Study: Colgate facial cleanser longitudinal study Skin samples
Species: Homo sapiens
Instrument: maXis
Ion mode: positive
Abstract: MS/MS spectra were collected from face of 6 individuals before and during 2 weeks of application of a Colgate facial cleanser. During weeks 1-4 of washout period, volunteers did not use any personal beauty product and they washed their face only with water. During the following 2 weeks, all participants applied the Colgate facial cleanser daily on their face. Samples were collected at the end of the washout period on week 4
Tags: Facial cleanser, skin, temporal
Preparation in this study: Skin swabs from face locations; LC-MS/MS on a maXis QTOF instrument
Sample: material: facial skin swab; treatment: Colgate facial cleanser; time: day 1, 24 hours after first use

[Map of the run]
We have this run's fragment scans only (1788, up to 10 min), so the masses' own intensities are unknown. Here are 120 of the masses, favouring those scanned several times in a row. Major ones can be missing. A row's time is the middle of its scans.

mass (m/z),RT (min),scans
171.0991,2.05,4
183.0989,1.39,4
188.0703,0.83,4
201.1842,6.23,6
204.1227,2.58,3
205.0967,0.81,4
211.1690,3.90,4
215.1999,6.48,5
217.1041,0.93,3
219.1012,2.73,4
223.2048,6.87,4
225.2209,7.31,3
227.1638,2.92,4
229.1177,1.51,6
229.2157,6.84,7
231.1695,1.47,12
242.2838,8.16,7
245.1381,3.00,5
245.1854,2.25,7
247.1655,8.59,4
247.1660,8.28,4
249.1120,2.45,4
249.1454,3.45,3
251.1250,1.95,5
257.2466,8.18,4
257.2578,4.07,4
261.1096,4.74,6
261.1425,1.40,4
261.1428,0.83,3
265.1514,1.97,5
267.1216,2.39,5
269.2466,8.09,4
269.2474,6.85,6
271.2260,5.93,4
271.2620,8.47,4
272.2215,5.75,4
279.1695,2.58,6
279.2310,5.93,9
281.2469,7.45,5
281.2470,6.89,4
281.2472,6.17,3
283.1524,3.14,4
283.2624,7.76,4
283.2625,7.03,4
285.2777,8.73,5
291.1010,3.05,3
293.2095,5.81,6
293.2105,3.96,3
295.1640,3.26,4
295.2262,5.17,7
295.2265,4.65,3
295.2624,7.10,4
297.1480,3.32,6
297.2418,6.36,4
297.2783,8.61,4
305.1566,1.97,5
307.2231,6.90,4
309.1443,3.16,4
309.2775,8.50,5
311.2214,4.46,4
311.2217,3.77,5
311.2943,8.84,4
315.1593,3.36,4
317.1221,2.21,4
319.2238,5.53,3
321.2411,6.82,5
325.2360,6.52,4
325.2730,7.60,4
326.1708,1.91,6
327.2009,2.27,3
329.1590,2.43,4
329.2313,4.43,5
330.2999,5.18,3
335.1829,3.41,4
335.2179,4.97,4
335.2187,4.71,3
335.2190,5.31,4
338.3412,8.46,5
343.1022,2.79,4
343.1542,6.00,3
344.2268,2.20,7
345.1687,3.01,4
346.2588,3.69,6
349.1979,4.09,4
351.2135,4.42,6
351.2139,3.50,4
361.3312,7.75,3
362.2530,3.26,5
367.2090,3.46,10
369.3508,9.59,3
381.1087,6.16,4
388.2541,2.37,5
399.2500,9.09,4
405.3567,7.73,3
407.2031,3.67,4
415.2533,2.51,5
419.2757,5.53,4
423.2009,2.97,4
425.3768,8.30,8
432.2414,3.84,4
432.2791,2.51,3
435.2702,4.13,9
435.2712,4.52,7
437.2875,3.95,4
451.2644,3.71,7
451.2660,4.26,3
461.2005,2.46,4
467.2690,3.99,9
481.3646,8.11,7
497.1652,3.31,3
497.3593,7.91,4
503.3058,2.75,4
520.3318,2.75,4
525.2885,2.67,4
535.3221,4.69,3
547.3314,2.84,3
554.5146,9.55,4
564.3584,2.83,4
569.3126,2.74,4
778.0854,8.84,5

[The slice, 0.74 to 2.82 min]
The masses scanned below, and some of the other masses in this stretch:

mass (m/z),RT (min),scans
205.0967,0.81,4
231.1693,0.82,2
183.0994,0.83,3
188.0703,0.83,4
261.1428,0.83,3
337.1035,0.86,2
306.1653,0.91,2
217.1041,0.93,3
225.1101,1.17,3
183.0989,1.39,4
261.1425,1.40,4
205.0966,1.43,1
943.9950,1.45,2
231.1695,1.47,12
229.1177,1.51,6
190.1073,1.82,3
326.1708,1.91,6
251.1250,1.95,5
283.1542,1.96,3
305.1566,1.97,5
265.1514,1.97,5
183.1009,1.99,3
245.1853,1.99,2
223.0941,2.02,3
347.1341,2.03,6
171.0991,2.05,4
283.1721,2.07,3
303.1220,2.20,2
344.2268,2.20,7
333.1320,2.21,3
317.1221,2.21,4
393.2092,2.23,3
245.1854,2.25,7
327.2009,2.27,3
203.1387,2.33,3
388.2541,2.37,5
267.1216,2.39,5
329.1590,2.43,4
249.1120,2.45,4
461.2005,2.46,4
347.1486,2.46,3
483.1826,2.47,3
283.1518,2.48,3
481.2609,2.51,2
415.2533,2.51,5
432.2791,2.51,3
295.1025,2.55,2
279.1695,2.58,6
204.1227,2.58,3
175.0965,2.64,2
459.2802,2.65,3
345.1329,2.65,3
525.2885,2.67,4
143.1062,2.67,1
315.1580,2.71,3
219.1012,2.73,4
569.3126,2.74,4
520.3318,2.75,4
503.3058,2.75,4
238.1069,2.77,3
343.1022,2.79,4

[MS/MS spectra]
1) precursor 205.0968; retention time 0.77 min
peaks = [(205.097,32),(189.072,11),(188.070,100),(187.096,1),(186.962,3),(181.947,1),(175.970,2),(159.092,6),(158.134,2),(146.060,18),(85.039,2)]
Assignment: Likely Tryptophan, NC(Cc1c[nH]c2ccccc12)C(=O)O (C11H12N2O2, [M+H]+). Likely class: Indoles and derivatives.
Peak formulas, by exact mass: 205.097 precursor | 188.070 C11H10NO2+ | 159.092 C10H11N2+ tryptophan immonium | 146.060 C9H8NO+
Candidates for C11H12N2O2 [M+H]+, with the chance of each: Tryptophan, NC(Cc1c[nH]c2ccccc12)C(=O)O 82% | not listed 18%

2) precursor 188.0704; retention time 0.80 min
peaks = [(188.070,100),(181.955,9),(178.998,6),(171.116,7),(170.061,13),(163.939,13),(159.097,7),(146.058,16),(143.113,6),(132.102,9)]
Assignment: Appears at about the same time as scan 1, and the two masses fit one molecule, C11H12N2O2, as [M+H]+ there and [M+H-NH3]+ here. The ion is then C11H10NO2+.

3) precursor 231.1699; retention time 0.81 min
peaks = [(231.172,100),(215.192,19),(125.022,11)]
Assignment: Best ion formula, uncertain: C11H23N2O3+. A better scan would help confirm this.

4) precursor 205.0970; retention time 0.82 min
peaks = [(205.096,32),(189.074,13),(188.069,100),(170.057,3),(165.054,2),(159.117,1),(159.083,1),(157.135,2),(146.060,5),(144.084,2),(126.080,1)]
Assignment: Likely formula C11H12N2O2 ([M+H]+, ion C11H13N2O2+). A better scan would help confirm this.
Peak formulas, by exact mass: 205.096 precursor | 188.069 C11H10NO2+ | 146.060 C9H8NO+
Candidates for C11H12N2O2 [M+H]+, with the chance of each: 2-(1H-indol-3-ylmethylamino)acetic acid, O=C(O)CNCc1c[nH]c2ccccc12 12% | Tryptophan, NC(Cc1c[nH]c2ccccc12)C(=O)O 12% | Isotryptophan, NC(Cc1cc2ccccc2[nH]1)C(=O)O 7% | not listed 69%

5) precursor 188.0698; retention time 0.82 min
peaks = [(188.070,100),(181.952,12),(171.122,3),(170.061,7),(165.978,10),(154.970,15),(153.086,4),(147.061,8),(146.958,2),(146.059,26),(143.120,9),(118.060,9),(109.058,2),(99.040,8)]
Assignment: Comes out with scan 1, and together they fit one molecule, C11H12N2O2, as [M+H]+ there and [M+H-NH3]+ here. That would make the ion C11H10NO2+.

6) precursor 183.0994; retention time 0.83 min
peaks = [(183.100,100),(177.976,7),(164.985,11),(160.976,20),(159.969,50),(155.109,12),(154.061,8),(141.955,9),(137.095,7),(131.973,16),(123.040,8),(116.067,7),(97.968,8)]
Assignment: Likely inorganic or metal-containing ion. A better scan would help confirm this.

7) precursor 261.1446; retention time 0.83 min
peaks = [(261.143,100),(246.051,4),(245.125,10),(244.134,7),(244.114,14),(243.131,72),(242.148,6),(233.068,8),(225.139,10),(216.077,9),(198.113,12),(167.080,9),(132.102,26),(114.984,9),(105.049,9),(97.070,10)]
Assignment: Best ion formula, uncertain: C11H21N2O5+.
Peak formulas, by exact mass: 261.143 precursor | 243.131 C11H19N2O4+ | 198.113 C10H16NO3+ | 167.080 C8H11N2O2+ | 132.102 C6H14NO2+

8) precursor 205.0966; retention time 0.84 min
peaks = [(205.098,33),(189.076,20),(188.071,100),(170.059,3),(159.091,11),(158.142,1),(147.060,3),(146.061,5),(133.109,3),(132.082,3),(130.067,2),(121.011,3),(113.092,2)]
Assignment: Likely formula C11H12N2O2 ([M+H]+, ion C11H13N2O2+). A better scan would help confirm this.
Peak formulas, by exact mass: 205.098 precursor | 188.071 C11H10NO2+ | 159.091 C10H11N2+
Candidates for C11H12N2O2 [M+H]+, with the chance of each: 2-(1H-indol-3-ylmethylamino)acetic acid, O=C(O)CNCc1c[nH]c2ccccc12 12% | Tryptophan, NC(Cc1c[nH]c2ccccc12)C(=O)O 12% | Isotryptophan, NC(Cc1cc2ccccc2[nH]1)C(=O)O 7% | not listed 69%

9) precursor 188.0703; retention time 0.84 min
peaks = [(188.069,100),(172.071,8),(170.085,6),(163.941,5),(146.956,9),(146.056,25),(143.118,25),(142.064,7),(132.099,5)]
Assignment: Elutes with scan 1, and together they fit one molecule, C11H12N2O2, as [M+H]+ there and [M+H-NH3]+ here. So this ion is probably C11H10NO2+.

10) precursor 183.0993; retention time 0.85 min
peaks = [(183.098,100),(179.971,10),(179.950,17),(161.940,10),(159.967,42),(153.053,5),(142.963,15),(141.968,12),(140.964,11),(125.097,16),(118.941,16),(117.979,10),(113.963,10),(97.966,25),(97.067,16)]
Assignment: Likely inorganic or metal-containing ion. A better scan would help confirm this.

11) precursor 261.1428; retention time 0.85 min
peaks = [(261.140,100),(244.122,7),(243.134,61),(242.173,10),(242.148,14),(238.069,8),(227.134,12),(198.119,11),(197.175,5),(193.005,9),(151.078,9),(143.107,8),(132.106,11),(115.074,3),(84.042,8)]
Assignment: Formula candidates: C11H21N2O5+ 0.69. The first would be C11H20N2O5 as [M+H]+. Under C11H21N2O5+: fragment formulas: 243.134 C11H19N2O4+, 143.107 C8H15O2+, 115.074 C6H11O2+.

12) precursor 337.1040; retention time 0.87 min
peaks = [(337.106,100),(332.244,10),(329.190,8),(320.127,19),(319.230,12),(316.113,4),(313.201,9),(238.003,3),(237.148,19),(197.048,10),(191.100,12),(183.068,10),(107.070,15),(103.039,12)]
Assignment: Best ion formula, uncertain: C18H18NaO5+. Another ion of the same compound would help confirm this.

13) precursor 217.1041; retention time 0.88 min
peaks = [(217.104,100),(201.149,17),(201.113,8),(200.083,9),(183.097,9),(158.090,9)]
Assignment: Best ion formula, uncertain: C6H13N6O3+. A better scan would help confirm this.

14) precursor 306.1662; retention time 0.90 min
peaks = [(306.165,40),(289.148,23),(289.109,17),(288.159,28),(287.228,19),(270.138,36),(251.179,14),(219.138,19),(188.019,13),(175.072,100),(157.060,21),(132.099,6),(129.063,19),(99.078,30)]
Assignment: Best ion formula, uncertain: C12H24N3O6+. A better scan would help confirm this.

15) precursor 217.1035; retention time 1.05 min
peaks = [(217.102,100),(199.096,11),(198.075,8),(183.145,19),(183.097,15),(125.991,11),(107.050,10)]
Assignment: Best ion formula, uncertain: C6H13N6O3+. A better scan would help confirm this.

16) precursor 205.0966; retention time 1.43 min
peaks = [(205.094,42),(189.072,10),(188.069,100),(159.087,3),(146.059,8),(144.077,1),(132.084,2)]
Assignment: Composition C11H13N2O2+; not identified further. Likely class: Indoles and derivatives.
Peak formulas, by exact mass: 205.094 precursor | 188.069 C11H10NO2+ | 146.059 C9H8NO+

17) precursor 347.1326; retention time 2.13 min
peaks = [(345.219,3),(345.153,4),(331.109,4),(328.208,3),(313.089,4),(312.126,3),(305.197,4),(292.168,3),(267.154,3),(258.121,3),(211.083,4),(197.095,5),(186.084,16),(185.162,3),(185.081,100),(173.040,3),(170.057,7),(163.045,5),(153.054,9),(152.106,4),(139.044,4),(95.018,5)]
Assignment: Likely formula C15H22O9 ([M+H]+, ion C15H23O9+).
Peak formulas, by exact mass: 313.089 C14H17O8+ | 197.095 C14H13O+ | 185.081 C9H13O4+ | 153.054 C8H9O3+

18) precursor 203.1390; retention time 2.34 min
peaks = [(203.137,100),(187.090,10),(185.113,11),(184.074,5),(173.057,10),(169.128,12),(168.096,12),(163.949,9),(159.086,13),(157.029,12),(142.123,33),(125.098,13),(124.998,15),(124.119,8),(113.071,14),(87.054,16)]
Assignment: Best ion formula, uncertain: C9H19N2O3+.

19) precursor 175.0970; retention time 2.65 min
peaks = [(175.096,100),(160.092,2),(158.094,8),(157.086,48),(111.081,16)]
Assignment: Likely formula C8H14O4 ([M+H]+, ion C8H15O4+).
Peak formulas, by exact mass: 175.096 precursor | 157.086 C8H13O3+ | 111.081 C7H11O+
Candidates for C8H14O4 [M+H]+, with the chance of each: Suberic acid, O=C(O)CCCCCCC(=O)O 30% | not listed 70%

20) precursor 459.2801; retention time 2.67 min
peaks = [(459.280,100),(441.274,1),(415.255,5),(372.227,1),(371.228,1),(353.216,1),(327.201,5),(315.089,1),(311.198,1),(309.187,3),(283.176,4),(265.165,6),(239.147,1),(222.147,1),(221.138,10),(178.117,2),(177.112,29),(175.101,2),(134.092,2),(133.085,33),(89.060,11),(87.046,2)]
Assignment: [M+H]+, C20H42O11, O(CCOCCOCCOCCO)CCOCCOCCOCCOCCOCCO, decaethylene glycol [level 2].
Peak formulas, by exact mass: 459.280 precursor | 415.255 C18H39O10+ | 371.228 C16H35O9+ (*OCCOCCOCCOCCOCCOCCOCCOCCO) | 353.216 C16H33O8+ (*CCOCCOCCOCCOCCOCCOCCOCCO) | 327.201 C14H31O8+ (*OCCOCCOCCOCCOCCOCCOCCO) | 283.176 C12H27O7+ (*OCCOCCOCCOCCOCCOCCO) | 265.165 C12H25O6+ (*CCOCCOCCOCCOCCOCCO) | 239.147 C10H23O6+ (*OCCOCCOCCOCCOCCO) | 221.138 C10H21O5+ (*CCOCCOCCOCCOCCO) | 177.112 C8H17O4+ (*CCOCCOCCOCCO) | 133.085 C6H13O3+ (*CCOCCOCCO) | 89.060 C4H9O2+ (*CCOCCO)

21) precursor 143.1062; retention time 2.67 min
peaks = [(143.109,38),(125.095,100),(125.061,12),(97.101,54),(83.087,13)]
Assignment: Likely formula C8H14O2 ([M+H]+, ion C8H15O2+). Likely class: Lactones.
Peak formulas, by exact mass: 125.095 C8H13O+ | 97.101 C7H13+
Candidates for C8H14O2 [M+H]+, with the chance of each: CCCC1CCCC(=O)O1 21% | gamma-Octanolactone, CCCCC1CCC(=O)O1 12% | not listed 67%

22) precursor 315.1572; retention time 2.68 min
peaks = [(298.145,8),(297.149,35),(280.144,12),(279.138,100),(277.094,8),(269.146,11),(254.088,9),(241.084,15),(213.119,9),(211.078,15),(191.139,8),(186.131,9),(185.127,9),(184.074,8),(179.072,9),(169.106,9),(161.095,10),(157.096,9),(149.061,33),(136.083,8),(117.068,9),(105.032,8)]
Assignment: Composition C19H23O4+; not identified further.
Peak formulas, by exact mass: 297.149 C19H21O3+ | 279.138 C19H19O2+ | 241.084 C15H13O3+ | 161.095 C11H13O+ | 117.068 C9H9+

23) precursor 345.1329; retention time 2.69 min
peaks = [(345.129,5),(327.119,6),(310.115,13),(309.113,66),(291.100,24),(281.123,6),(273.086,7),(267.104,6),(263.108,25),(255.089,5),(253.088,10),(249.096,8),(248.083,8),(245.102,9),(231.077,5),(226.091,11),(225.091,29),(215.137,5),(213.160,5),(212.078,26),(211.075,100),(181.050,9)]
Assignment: Likely formula C19H20O6 ([M+H]+, ion C19H21O6+).
Peak formulas, by exact mass: 345.129 precursor | 327.119 C19H19O5+ | 309.113 C19H17O4+ | 291.100 C19H15O3+ | 245.102 C11H17O6+ | 225.091 C15H13O2+ | 211.075 C14H11O2+ | 181.050 C9H9O4+
Candidates for C19H20O6 [M+H]+, with the chance of each: carpinontriol B, O=C1CCc2ccc(O)c(c2)-c2cc(ccc2O)CC(O)C(O)C1O 13% | Carpinontriol A, O=C1CC(O)C(O)Cc2ccc(O)c(c2)-c2cc(ccc2O)CC1O 11% | O=C1CC(O)Cc2ccc(O)c(c2)-c2cc(ccc2O)CC(O)C1O 4% | not listed 72%

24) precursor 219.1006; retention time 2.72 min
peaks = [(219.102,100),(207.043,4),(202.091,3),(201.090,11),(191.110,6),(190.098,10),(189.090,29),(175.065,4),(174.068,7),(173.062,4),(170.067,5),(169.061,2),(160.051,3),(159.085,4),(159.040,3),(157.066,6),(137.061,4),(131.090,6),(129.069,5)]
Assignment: Composition C13H15O3+; not identified further. Possibly formed in the source.
Peak formulas, by exact mass: 219.102 precursor | 201.090 C13H13O2+ | 189.090 C12H13O2+ | 137.061 C8H9O2+ | 129.069 C10H9+

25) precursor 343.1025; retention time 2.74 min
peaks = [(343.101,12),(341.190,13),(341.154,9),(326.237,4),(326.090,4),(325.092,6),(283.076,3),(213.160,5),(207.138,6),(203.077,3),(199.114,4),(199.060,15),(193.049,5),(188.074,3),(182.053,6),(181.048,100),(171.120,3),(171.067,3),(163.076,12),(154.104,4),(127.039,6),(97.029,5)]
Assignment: Composition C15H19O9+; not identified further.
Peak formulas, by exact mass: 343.101 precursor | 325.092 C15H17O8+ | 199.060 C9H11O5+ | 193.049 C10H9O4+ | 181.048 C9H9O4+ | 163.076 C10H11O2+ | 127.039 C6H7O3+ | 97.029 C5H5O2+

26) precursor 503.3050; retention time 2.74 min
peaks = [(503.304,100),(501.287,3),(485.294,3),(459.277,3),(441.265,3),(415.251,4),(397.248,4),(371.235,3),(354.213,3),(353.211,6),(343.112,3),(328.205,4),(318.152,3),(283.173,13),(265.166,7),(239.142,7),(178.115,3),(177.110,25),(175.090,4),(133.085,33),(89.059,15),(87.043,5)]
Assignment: Composition C22H47O12+; not identified further. Likely class: Organooxygen compounds.
Peak formulas, by exact mass: 503.304 precursor | 485.294 C22H45O11+ | 459.277 C20H43O11+ | 441.265 C20H41O10+ | 415.251 C18H39O10+ | 283.173 C12H27O7+ | 239.142 C17H19O+ | 177.110 C8H17O4+ | 133.085 C6H13O3+ | 89.059 C4H9O2+ | 87.043 C4H7O2+

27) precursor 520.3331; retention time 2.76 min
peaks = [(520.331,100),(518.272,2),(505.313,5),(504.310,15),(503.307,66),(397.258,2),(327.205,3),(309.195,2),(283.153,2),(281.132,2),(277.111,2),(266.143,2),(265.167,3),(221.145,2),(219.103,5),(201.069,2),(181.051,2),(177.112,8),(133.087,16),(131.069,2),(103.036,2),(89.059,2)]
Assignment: Likely undecaethylene glycol, OCCOCCOCCOCCOCCOCCOCCOCCOCCOCCOCCO (C22H46O12, [M+NH4]+).
Peak formulas, by exact mass: 520.331 precursor | 503.307 C22H47O12+ | 177.112 C8H17O4+ (*CCOCCOCCOCCO) | 133.087 C6H13O3+ (*CCOCCOCCO)
Candidates for C22H46O12 [M+NH4]+, with the chance of each: undecaethylene glycol, OCCOCCOCCOCCOCCOCCOCCOCCOCCOCCOCCO 82% | not listed 18%

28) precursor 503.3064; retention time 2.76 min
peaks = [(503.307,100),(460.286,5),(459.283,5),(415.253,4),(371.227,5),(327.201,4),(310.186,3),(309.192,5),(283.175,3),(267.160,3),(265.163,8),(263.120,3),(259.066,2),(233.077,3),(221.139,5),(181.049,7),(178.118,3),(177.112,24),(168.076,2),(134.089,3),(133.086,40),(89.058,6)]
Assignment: Elutes with scan 27, and together they fit one molecule, C22H46O12, as [M+NH4]+ there and [M+H]+ here. That would make the ion C22H47O12+.
Peak formulas, by exact mass: 503.307 precursor | 415.253 C18H39O10+ | 371.227 C16H35O9+ | 327.201 C14H31O8+ | 309.192 C14H29O7+ | 283.175 C12H27O7+ | 265.163 C12H25O6+ | 259.066 C7H15O10+ | 221.139 C10H21O5+ | 181.049 C9H9O4+ | 177.112 C8H17O4+ | 133.086 C6H13O3+

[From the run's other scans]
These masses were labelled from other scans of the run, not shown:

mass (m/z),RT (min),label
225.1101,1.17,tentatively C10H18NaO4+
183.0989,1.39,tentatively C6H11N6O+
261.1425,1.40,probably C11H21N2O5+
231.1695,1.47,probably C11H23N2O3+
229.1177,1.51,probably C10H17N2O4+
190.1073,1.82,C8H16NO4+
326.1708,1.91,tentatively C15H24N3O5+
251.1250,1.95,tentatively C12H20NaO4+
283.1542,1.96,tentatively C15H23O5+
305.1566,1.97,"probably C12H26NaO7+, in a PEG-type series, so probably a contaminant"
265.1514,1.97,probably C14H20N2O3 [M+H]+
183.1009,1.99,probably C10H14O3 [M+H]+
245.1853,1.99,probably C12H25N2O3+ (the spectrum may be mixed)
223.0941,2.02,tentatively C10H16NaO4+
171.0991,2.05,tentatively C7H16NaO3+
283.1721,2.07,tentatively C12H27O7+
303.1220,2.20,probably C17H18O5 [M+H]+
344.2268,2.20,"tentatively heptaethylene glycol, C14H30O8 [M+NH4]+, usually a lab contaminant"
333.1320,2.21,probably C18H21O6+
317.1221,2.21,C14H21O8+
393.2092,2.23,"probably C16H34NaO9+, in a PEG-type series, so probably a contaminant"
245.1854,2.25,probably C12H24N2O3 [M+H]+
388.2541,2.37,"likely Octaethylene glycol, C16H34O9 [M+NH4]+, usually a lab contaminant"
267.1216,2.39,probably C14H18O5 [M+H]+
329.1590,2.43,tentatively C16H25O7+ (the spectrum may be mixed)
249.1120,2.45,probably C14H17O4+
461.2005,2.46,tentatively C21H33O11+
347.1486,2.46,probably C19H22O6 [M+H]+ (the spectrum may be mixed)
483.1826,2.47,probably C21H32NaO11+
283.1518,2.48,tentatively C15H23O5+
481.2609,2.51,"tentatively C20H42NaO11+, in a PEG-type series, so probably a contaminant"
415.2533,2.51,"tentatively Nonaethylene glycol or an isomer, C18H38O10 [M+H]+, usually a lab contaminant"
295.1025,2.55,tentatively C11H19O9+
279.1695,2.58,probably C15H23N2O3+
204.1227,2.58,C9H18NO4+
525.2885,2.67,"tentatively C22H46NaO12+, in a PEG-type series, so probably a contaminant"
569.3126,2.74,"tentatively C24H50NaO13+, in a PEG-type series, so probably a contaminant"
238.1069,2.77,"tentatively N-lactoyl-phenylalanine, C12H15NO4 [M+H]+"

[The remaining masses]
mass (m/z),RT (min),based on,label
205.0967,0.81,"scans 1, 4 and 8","likely Tryptophan, C11H12N2O2 [M+H]+"
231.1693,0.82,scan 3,tentatively C11H23N2O3+
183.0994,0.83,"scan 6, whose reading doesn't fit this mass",unknown
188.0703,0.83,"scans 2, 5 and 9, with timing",probably [M+H-NH3]+ of the molecule that gives 205.0967 (likely Tryptophan)
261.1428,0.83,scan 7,tentatively C11H21N2O5+
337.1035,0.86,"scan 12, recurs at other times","tentatively C18H18NaO5+ (perhaps background, or a peak's tail)"
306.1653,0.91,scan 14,tentatively C12H24N3O6+
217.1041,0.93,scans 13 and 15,tentatively C6H13N6O3+
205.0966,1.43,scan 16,C11H13N2O2+
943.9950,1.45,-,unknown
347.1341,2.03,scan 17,probably C15H22O9 [M+H]+
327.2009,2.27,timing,"probably [M+H]+ of the molecule that gives 344.2268 (tentatively heptaethylene glycol), usually a lab contaminant"
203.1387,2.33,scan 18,tentatively C9H19N2O3+
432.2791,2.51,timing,"probably [M+NH4]+ of the molecule that gives 415.2533 (tentatively Nonaethylene glycol or an isomer), usually a lab contaminant"
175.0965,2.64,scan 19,probably C8H14O4 [M+H]+
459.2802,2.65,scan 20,"putatively decaethylene glycol, C20H42O11 [M+H]+, usually a lab contaminant"
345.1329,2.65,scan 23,probably C19H20O6 [M+H]+
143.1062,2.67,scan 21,probably C8H14O2 [M+H]+
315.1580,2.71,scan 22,C19H23O4+
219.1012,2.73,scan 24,C13H15O3+
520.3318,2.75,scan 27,"likely undecaethylene glycol, C22H46O12 [M+NH4]+, usually a lab contaminant"
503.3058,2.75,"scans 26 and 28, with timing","probably [M+H]+ of the molecule that gives 520.3318 (likely undecaethylene glycol), usually a lab contaminant"
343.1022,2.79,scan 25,C15H19O9+

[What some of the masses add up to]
- At 0.81 min, 2 masses probably come from one molecule, likely Tryptophan (C11H12N2O2): 205.0967 [M+H]+ and 188.0703 [M+H-NH3]+.
- At 2.20 min, 2 masses probably come from one molecule, tentatively heptaethylene glycol (C14H30O8), usually a lab contaminant: 344.2268 [M+NH4]+ and 327.2009 [M+H]+.
- At 2.51 min, 2 masses probably come from one molecule, tentatively Nonaethylene glycol or an isomer (C18H38O10), usually a lab contaminant: 415.2533 [M+H]+ and 432.2791 [M+NH4]+.
- At 2.75 min, 2 masses probably come from one molecule, likely undecaethylene glycol (C22H46O12), usually a lab contaminant: 520.3318 [M+NH4]+ and 503.3058 [M+H]+.